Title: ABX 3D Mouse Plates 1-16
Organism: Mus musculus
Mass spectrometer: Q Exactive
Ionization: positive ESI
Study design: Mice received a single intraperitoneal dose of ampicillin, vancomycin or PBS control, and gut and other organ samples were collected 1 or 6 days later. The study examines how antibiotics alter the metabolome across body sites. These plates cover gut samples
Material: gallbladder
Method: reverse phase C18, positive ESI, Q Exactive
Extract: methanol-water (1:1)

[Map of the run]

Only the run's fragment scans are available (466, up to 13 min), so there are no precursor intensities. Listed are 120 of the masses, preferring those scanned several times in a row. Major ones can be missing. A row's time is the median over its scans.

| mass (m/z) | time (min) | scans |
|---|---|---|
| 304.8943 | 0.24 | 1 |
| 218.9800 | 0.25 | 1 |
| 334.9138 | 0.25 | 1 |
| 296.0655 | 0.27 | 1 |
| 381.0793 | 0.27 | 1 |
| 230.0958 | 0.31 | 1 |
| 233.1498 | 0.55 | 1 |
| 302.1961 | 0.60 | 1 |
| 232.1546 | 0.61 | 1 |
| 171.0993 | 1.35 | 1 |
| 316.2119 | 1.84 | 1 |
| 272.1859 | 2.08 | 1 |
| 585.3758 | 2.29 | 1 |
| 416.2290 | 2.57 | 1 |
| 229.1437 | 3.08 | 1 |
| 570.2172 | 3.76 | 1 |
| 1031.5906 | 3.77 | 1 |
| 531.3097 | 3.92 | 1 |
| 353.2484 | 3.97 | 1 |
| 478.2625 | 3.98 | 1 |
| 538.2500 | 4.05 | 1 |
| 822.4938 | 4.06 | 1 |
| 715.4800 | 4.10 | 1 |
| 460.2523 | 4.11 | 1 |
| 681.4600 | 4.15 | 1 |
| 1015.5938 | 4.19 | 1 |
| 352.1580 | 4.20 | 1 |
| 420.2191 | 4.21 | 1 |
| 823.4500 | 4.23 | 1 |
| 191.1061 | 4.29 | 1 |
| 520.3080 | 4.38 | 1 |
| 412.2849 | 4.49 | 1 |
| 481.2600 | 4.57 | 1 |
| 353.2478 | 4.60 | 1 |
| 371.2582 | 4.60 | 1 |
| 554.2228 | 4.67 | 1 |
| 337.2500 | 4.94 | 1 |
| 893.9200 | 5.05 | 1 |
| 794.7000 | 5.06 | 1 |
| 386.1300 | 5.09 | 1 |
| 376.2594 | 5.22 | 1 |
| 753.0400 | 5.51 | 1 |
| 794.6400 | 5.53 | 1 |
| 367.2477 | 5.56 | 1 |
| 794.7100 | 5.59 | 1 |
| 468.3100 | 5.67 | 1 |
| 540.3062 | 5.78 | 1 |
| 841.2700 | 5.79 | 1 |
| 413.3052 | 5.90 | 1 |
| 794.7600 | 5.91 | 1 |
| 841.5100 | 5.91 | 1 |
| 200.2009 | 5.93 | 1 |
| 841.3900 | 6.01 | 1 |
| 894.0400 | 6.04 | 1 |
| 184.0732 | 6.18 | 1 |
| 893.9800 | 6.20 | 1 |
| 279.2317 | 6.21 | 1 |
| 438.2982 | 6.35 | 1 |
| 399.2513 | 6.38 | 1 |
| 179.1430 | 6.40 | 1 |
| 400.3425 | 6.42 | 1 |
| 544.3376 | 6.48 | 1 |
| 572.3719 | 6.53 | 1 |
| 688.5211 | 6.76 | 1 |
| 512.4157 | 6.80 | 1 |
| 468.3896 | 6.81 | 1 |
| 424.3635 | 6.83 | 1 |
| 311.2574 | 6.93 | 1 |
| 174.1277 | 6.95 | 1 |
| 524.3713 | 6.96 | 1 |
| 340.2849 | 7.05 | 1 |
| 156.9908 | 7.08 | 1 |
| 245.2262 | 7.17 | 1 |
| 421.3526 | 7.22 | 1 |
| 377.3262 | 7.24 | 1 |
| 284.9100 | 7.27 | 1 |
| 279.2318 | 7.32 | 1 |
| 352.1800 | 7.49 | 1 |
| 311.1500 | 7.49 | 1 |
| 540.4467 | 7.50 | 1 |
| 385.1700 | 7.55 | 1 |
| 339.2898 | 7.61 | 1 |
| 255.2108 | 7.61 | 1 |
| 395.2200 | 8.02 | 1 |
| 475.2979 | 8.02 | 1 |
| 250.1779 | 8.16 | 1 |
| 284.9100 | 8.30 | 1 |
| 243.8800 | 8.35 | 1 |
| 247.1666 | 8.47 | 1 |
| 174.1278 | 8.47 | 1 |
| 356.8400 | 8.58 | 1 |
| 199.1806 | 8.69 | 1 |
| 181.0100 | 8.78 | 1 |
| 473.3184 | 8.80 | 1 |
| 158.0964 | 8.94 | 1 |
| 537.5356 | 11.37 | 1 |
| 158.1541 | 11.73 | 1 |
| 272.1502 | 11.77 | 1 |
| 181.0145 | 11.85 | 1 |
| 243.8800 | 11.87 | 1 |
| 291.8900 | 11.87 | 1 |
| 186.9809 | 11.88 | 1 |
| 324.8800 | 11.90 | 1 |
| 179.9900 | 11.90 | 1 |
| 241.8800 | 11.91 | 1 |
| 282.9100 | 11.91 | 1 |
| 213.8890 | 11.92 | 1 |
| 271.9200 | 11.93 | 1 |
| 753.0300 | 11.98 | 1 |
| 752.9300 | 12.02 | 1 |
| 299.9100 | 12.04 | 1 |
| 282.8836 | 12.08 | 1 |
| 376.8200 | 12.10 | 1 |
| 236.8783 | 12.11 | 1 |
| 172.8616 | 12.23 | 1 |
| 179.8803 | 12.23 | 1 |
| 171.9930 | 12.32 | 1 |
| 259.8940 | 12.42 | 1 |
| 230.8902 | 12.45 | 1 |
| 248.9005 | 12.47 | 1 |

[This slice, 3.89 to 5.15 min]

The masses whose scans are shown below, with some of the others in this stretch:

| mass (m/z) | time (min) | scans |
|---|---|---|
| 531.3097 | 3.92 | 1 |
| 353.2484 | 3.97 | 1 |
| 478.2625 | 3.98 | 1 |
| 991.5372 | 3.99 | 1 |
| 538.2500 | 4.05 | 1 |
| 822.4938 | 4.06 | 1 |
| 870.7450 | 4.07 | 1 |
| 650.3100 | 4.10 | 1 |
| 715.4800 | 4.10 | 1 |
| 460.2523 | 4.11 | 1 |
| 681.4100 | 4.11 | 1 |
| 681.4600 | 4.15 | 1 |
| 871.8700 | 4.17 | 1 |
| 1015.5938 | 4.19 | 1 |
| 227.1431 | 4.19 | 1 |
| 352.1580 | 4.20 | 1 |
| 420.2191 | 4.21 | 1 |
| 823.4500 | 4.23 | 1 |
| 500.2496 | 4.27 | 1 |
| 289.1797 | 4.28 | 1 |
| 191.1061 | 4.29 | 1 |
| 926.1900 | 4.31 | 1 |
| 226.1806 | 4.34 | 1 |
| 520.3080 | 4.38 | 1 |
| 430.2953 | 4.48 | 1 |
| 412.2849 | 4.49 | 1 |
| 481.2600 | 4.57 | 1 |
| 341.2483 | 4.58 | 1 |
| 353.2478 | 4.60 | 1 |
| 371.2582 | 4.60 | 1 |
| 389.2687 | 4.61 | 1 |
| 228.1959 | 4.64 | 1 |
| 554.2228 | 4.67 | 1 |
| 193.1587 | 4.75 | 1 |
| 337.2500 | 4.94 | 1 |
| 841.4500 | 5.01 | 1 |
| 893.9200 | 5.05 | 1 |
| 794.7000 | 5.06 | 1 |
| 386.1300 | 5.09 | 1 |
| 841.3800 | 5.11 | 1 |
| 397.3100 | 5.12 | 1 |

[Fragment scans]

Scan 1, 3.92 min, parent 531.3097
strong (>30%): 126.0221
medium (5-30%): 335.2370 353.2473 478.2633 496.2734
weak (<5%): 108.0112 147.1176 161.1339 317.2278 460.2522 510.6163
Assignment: Likely formula C26H43NO7S ([M+NH4]+, ion C26H47N2O7S+). Likely class: Steroids and steroid derivatives.
Candidates for C26H43NO7S [M+NH4]+, with the chance of each:
  CC(CCC(=O)NCCS(=O)(=O)O)C1CCC2C3C(=O)C(O)C4CC(O)CCC4(C)C3CCC12C (in silico) 14%
  7-oxo-taurodeoxycholate, CC(CCC(=O)NCCS(=O)(=O)O)C1CCC2C3C(=O)CC4CC(O)CCC4(C)C3CC(O)C12C 14%
  not listed 72%
Annotated peaks:
  496.2734 C26H42NO6S+ loss of H2O + NH3
  478.2633 C26H40NO5S+ loss of 2 H2O + NH3
  460.2522 C26H38NO4S+
  126.0221 C2H8NO3S+

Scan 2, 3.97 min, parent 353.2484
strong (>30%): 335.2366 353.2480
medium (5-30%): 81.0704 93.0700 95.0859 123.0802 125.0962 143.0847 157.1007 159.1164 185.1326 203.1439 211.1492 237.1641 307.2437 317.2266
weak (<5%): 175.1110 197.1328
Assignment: The ion is C24H33O2+.
Annotated peaks:
  353.2480 C24H33O2+ precursor
  335.2366 C24H31O+ loss of H2O
  317.2266 C24H29+ loss of 2 H2O
  307.2437 C23H31+ loss of CH2O2
  237.1641 C18H21+
  211.1492 C16H19+
  203.1439 C14H19O+
  197.1328 C15H17+
  185.1326 C14H17+
  175.1110 C12H15O+
  159.1164 C12H15+
  157.1007 C12H13+
  125.0962 C8H13O+
  123.0802 C8H11O+
  95.0859 C7H11+
  93.0700 C7H9+
  81.0704 C6H9+

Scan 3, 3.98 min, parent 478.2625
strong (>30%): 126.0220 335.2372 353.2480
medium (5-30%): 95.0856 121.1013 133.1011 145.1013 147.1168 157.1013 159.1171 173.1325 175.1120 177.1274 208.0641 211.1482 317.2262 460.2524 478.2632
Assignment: Elutes with scan 1, and together they fit one molecule, C26H43NO7S, as [M+NH4]+ there and [M+H-2H2O]+ here. The ion is then C26H40NO5S+.
Annotated peaks:
  478.2632 C26H40NO5S+ precursor
  460.2524 C26H38NO4S+ loss of H2O
  353.2480 C24H33O2+
  335.2372 C24H31O+
  317.2262 C24H29+
  211.1482 C16H19+
  208.0641 C7H14NO4S+
  177.1274 C12H17O+
  175.1120 C12H15O+
  173.1325 C13H17+
  159.1171 C12H15+
  157.1013 C12H13+
  147.1168 C11H15+
  145.1013 C11H13+
  133.1011 C10H13+
  126.0220 C2H8NO3S+
  121.1013 C9H13+
  95.0856 C7H11+

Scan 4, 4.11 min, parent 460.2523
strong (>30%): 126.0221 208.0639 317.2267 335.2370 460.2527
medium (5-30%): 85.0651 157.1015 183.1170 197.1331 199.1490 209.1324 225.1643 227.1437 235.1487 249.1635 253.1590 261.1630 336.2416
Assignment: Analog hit: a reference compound | CC(CCC(=O)NCCS(=O)(=O)O)C1CCC2C3C(O)CC4CC(=O)CCC4(C)C3CC(O)C12C | [M+H-2H2O]+ | delta -18.0106 | -H2O. (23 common, 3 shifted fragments) Ion formula C26H38NO4S+. The scaffold is a hypothesis.
Annotated peaks:
  460.2527 C26H38NO4S+ precursor
  335.2370 C24H31O+
  317.2267 C24H29+
  261.1630 C20H21+
  253.1590 C18H21O+
  249.1635 C19H21+
  235.1487 C18H19+
  227.1437 C16H19O+
  225.1643 C17H21+
  209.1324 C16H17+
  208.0639 C7H14NO4S+
  199.1490 C15H19+
  197.1331 C15H17+
  183.1170 C14H15+
  157.1015 C12H13+
  126.0221 C2H8NO3S+

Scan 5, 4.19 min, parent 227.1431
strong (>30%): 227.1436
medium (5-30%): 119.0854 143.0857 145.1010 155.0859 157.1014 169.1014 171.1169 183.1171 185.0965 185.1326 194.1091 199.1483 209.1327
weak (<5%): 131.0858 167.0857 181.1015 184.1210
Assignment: The ion is C16H19O+.
Annotated peaks:
  227.1436 C16H19O+ precursor
  209.1327 C16H17+ loss of H2O
  199.1483 C15H19+ loss of CO
  194.1091 C15H14+•
  185.1326 C14H17+ loss of C2H2O
  185.0965 C13H13O+ loss of C3H6
  183.1171 C14H15+ loss of C2H4O
  181.1015 C14H13+ loss of C2H6O
  171.1169 C13H15+ loss of C3H4O
  169.1014 C13H13+ loss of C3H6O
  167.0857 C13H11+ loss of C3H8O
  157.1014 C12H13+ loss of C4H6O
  155.0859 C12H11+ loss of C4H8O
  145.1010 C11H13+ loss of C5H6O
  143.0857 C11H11+ loss of C5H8O
  131.0858 C10H11+ loss of C6H8O
  119.0854 C9H11+

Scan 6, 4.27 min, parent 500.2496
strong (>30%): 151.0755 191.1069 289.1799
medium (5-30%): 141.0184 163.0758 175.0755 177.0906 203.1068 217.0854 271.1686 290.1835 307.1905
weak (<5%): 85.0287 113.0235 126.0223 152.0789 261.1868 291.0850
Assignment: Likely formula C24H34O10 ([M+NH4]+, ion C24H38NO10+).
Annotated peaks:
  307.1905 C18H27O4+
  289.1799 C18H25O3+
  271.1686 C18H23O2+
  217.0854 C13H13O3+
  203.1068 C13H15O2+
  191.1069 C12H15O2+
  177.0906 C11H13O2+
  175.0755 C11H11O2+
  163.0758 C10H11O2+
  151.0755 C9H11O2+
  141.0184 C6H5O4+

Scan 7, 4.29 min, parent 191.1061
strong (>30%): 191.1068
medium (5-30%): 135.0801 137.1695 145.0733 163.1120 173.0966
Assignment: The ion is C12H15O2+.
Annotated peaks:
  191.1068 C12H15O2+ precursor
  173.0966 C12H13O+ loss of H2O
  163.1120 C11H15O+ loss of CO
  135.0801 C9H11O+ loss of C3H4O

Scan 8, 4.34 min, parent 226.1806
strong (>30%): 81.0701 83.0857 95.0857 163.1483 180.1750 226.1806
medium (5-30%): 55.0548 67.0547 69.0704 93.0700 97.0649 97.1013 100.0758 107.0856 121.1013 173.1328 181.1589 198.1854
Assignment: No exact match. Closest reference: FA 13:1;O2 ([M+H-H2O]+ 227.1642), shifted by -0.9840 (+HN -O). (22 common, 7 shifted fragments) Ion formula C13H24NO2+. Reads as O replaced by NH (such as acid to amide). Treat the relationship as a lead only.
Annotated peaks:
  226.1806 C13H24NO2+ precursor
  181.1589 C12H21O+ loss of CH3NO
  180.1750 C12H22N+ loss of CH2O2
  163.1483 C12H19+ loss of CH5NO2
  121.1013 C9H13+
  107.0856 C8H11+
  100.0758 C5H10NO+
  97.1013 C7H13+
  97.0649 C6H9O+
  95.0857 C7H11+
  93.0700 C7H9+
  83.0857 C6H11+
  81.0701 C6H9+
  69.0704 C5H9+
  67.0547 C5H7+
  55.0548 C4H7+

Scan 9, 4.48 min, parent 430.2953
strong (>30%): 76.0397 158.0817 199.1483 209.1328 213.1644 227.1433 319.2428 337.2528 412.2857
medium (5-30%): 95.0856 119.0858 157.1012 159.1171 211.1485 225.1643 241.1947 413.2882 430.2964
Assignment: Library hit: glycocholic acid; C26H43NO6; [M+H-2H2O]+; CC(CCC(=O)NCC(=O)O)C1CCC2C3C(O)CC4CC(O)CCC4(C)C3CC(O)C12C. Class: Lipids and lipid-like molecules > Steroids and steroid derivatives.
Annotated peaks:
  430.2964 C26H40NO4+ precursor
  412.2857 C26H38NO3+ loss of H2O
  337.2528 C24H33O+ loss of C2H7NO3
  319.2428 C24H31+
  241.1947 C18H25+
  227.1433 C16H19O+
  225.1643 C17H21+
  213.1644 C16H21+
  211.1485 C16H19+
  209.1328 C16H17+
  199.1483 C15H19+
  159.1171 C12H15+
  158.0817 C7H12NO3+ (*C(C)CCC(=O)NCC(=O)O)
  157.1012 C12H13+
  119.0858 C9H11+
  95.0856 C7H11+
  76.0397 C2H6NO2+

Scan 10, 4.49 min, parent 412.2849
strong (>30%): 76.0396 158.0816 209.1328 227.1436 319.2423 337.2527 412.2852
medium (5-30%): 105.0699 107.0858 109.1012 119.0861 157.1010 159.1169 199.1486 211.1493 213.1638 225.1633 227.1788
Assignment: The ion is C26H38NO3+. Likely class: Steroids and steroid derivatives.
Annotated peaks:
  412.2852 C26H38NO3+ precursor
  337.2527 C24H33O+ loss of C2H5NO2
  319.2423 C24H31+ loss of C2H7NO3
  227.1788 C17H23+
  227.1436 C16H19O+
  225.1633 C17H21+
  213.1638 C16H21+
  211.1493 C16H19+
  209.1328 C16H17+
  199.1486 C15H19+
  159.1169 C12H15+
  158.0816 C7H12NO3+
  157.1010 C12H13+
  119.0861 C9H11+
  109.1012 C8H13+
  107.0858 C8H11+
  105.0699 C8H9+
  76.0396 C2H6NO2+

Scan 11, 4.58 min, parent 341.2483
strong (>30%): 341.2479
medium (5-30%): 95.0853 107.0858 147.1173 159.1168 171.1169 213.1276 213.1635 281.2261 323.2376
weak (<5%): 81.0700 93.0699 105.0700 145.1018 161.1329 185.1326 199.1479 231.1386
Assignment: The ion is C23H33O2+. Likely class: Steroids and steroid derivatives.
Annotated peaks:
  341.2479 C23H33O2+ precursor
  323.2376 C23H31O+ loss of H2O
  281.2261 C21H29+ loss of C2H4O2
  231.1386 C15H19O2+
  213.1635 C16H21+
  213.1276 C15H17O+
  199.1479 C15H19+
  185.1326 C14H17+
  171.1169 C13H15+
  161.1329 C12H17+
  159.1168 C12H15+
  147.1173 C11H15+
  145.1018 C11H13+
  107.0858 C8H11+
  105.0700 C8H9+
  95.0853 C7H11+
  93.0699 C7H9+
  81.0700 C6H9+

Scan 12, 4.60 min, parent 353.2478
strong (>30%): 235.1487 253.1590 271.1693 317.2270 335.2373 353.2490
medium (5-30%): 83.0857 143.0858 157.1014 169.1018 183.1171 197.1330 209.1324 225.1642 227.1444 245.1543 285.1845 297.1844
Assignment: The ion is C24H33O2+. Likely class: Steroids and steroid derivatives.
Annotated peaks:
  353.2490 C24H33O2+ precursor
  335.2373 C24H31O+ loss of H2O
  317.2270 C24H29+ loss of 2 H2O
  297.1844 C20H25O2+ loss of C4H8
  285.1845 C19H25O2+ loss of C5H8
  271.1693 C18H23O2+ loss of C6H10
  253.1590 C18H21O+
  245.1543 C16H21O2+
  235.1487 C18H19+
  225.1642 C17H21+
  209.1324 C16H17+
  197.1330 C15H17+
  183.1171 C14H15+
  169.1018 C13H13+
  157.1014 C12H13+
  143.0858 C11H11+
  83.0857 C6H11+

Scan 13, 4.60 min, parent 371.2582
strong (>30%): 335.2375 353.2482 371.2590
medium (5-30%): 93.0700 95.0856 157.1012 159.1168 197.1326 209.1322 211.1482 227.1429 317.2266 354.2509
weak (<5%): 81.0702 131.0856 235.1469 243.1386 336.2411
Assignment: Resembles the [M+H-H2O]+ spectrum of 12-Ketolithocholic acid (CC(CCC(=O)O)C1CCC2C3CCC4CC(O)CCC4(C)C3CC(=O)C12C, m/z 373.2737); the precursor differs by -H2. (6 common, 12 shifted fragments) Ion formula C24H35O3+. The scaffold is a hypothesis.
Annotated peaks:
  371.2590 C24H35O3+ precursor
  353.2482 C24H33O2+ loss of H2O
  335.2375 C24H31O+ loss of 2 H2O
  317.2266 C24H29+ loss of 3 H2O
  227.1429 C16H19O+
  211.1482 C16H19+
  209.1322 C16H17+
  197.1326 C15H17+
  159.1168 C12H15+
  157.1012 C12H13+
  131.0856 C10H11+
  95.0856 C7H11+
  93.0700 C7H9+
  81.0702 C6H9+

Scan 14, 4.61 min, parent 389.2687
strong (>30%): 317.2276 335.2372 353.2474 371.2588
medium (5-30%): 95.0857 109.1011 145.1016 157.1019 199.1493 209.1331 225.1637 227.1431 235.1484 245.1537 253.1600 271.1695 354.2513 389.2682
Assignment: The ion is C24H37O4+. Likely class: Steroids and steroid derivatives.
Annotated peaks:
  389.2682 C24H37O4+ precursor
  371.2588 C24H35O3+ loss of H2O
  353.2474 C24H33O2+ loss of 2 H2O
  335.2372 C24H31O+ loss of 3 H2O
  317.2276 C24H29+
  271.1695 C18H23O2+
  245.1537 C16H21O2+
  227.1431 C16H19O+
  225.1637 C17H21+
  209.1331 C16H17+
  199.1493 C15H19+
  157.1019 C12H13+
  145.1016 C11H13+
  109.1011 C8H13+
  95.0857 C7H11+

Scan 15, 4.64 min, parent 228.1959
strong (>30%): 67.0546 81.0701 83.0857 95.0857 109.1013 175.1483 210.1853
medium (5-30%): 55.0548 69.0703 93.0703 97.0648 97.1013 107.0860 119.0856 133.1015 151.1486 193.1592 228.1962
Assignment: The ion is C13H26NO2+.
Annotated peaks:
  228.1962 C13H26NO2+ precursor
  210.1853 C13H24NO+ loss of H2O
  193.1592 C13H21O+ loss of H2O + NH3
  175.1483 C13H19+ loss of 2 H2O + NH3
  151.1486 C11H19+ loss of C2H7NO2
  133.1015 C10H13+
  119.0856 C9H11+
  109.1013 C8H13+
  107.0860 C8H11+
  97.1013 C7H13+
  97.0648 C6H9O+
  95.0857 C7H11+
  93.0703 C7H9+
  83.0857 C6H11+
  81.0701 C6H9+
  69.0703 C5H9+
  67.0546 C5H7+
  55.0548 C4H7+

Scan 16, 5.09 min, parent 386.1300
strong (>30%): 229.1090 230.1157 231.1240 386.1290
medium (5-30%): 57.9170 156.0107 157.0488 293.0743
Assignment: Likely formula C18H19N5O3S ([M+H]+, ion C18H20N5O3S+). Likely class: Benzene and substituted derivatives.
Candidates for C18H19N5O3S [M+H]+, with the chance of each:
  Nc1ccc(S(=O)(=O)Nc2nc3ccccc3nc2N2CCOCC2)cc1 11%
  not listed 89%
Annotated peaks:
  386.1290 C18H20N5O3S+ precursor
  293.0743 C17H13N2OS+ loss of CH7N3O2
  231.1240 C12H15N4O+
  230.1157 C12H14N4O+•
  229.1090 C12H13N4O+
  157.0488 C5H7N3O3+•
  156.0107 C6H6NO2S+

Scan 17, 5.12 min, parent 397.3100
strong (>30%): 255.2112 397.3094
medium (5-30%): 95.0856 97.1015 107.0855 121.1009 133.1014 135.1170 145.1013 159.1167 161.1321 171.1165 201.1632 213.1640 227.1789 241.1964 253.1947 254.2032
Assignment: The ion is C27H41O2+. Likely class: Steroids and steroid derivatives.
Annotated peaks:
  397.3094 C27H41O2+ precursor
  255.2112 C19H27+
  254.2032 C19H26+•
  253.1947 C19H25+
  241.1964 C18H25+
  227.1789 C17H23+
  213.1640 C16H21+
  201.1632 C15H21+
  171.1165 C13H15+
  161.1321 C12H17+
  159.1167 C12H15+
  145.1013 C11H13+
  135.1170 C10H15+
  133.1014 C10H13+
  121.1009 C9H13+
  107.0855 C8H11+
  97.1015 C7H13+
  95.0856 C7H11+

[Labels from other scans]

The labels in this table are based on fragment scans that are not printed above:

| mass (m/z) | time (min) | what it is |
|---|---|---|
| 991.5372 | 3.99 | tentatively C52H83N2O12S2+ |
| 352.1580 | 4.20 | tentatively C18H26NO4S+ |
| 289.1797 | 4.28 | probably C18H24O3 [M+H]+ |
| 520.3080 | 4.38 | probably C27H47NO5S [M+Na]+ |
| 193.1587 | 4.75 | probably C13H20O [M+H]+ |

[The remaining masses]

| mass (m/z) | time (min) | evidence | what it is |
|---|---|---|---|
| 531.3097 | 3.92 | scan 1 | probably C26H43NO7S [M+NH4]+ |
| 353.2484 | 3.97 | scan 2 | C24H33O2+ |
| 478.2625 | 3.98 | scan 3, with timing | probably [M+H-2H2O]+ of the molecule that gives 531.3097 (C26H43NO7S) |
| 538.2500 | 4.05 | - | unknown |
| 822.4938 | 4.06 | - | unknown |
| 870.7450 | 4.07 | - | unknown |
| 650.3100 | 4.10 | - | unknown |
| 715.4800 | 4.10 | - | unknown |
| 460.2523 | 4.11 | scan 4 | C26H38NO4S+ |
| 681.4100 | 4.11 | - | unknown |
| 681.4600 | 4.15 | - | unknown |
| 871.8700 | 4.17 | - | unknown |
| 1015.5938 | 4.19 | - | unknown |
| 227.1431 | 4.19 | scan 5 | C16H19O+ |
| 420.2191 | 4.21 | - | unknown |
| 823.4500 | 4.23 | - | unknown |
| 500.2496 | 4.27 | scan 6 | probably C24H34O10 [M+NH4]+ |
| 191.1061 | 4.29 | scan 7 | C12H15O2+ |
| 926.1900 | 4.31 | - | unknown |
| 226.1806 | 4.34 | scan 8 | C13H24NO2+ |
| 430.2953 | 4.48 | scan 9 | putatively glycocholic acid, C26H43NO6 [M+H-2H2O]+ |
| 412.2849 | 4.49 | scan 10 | C26H38NO3+ |
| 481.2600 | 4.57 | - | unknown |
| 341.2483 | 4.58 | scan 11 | C23H33O2+ |
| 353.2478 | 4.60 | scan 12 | C24H33O2+ |
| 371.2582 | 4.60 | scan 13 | C24H35O3+ |
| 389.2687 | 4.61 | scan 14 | C24H37O4+ |
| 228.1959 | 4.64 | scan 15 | C13H26NO2+ |
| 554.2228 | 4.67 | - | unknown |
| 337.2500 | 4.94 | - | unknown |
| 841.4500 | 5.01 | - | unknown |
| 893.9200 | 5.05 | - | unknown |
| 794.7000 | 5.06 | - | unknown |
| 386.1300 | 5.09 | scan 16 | probably C18H19N5O3S [M+H]+ |
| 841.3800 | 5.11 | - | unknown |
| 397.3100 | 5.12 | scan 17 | C27H41O2+ |

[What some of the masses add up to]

- At 3.92 min, 2 masses probably come from one molecule, C26H43NO7S: 531.3097 [M+NH4]+ and 478.2625 [M+H-2H2O]+.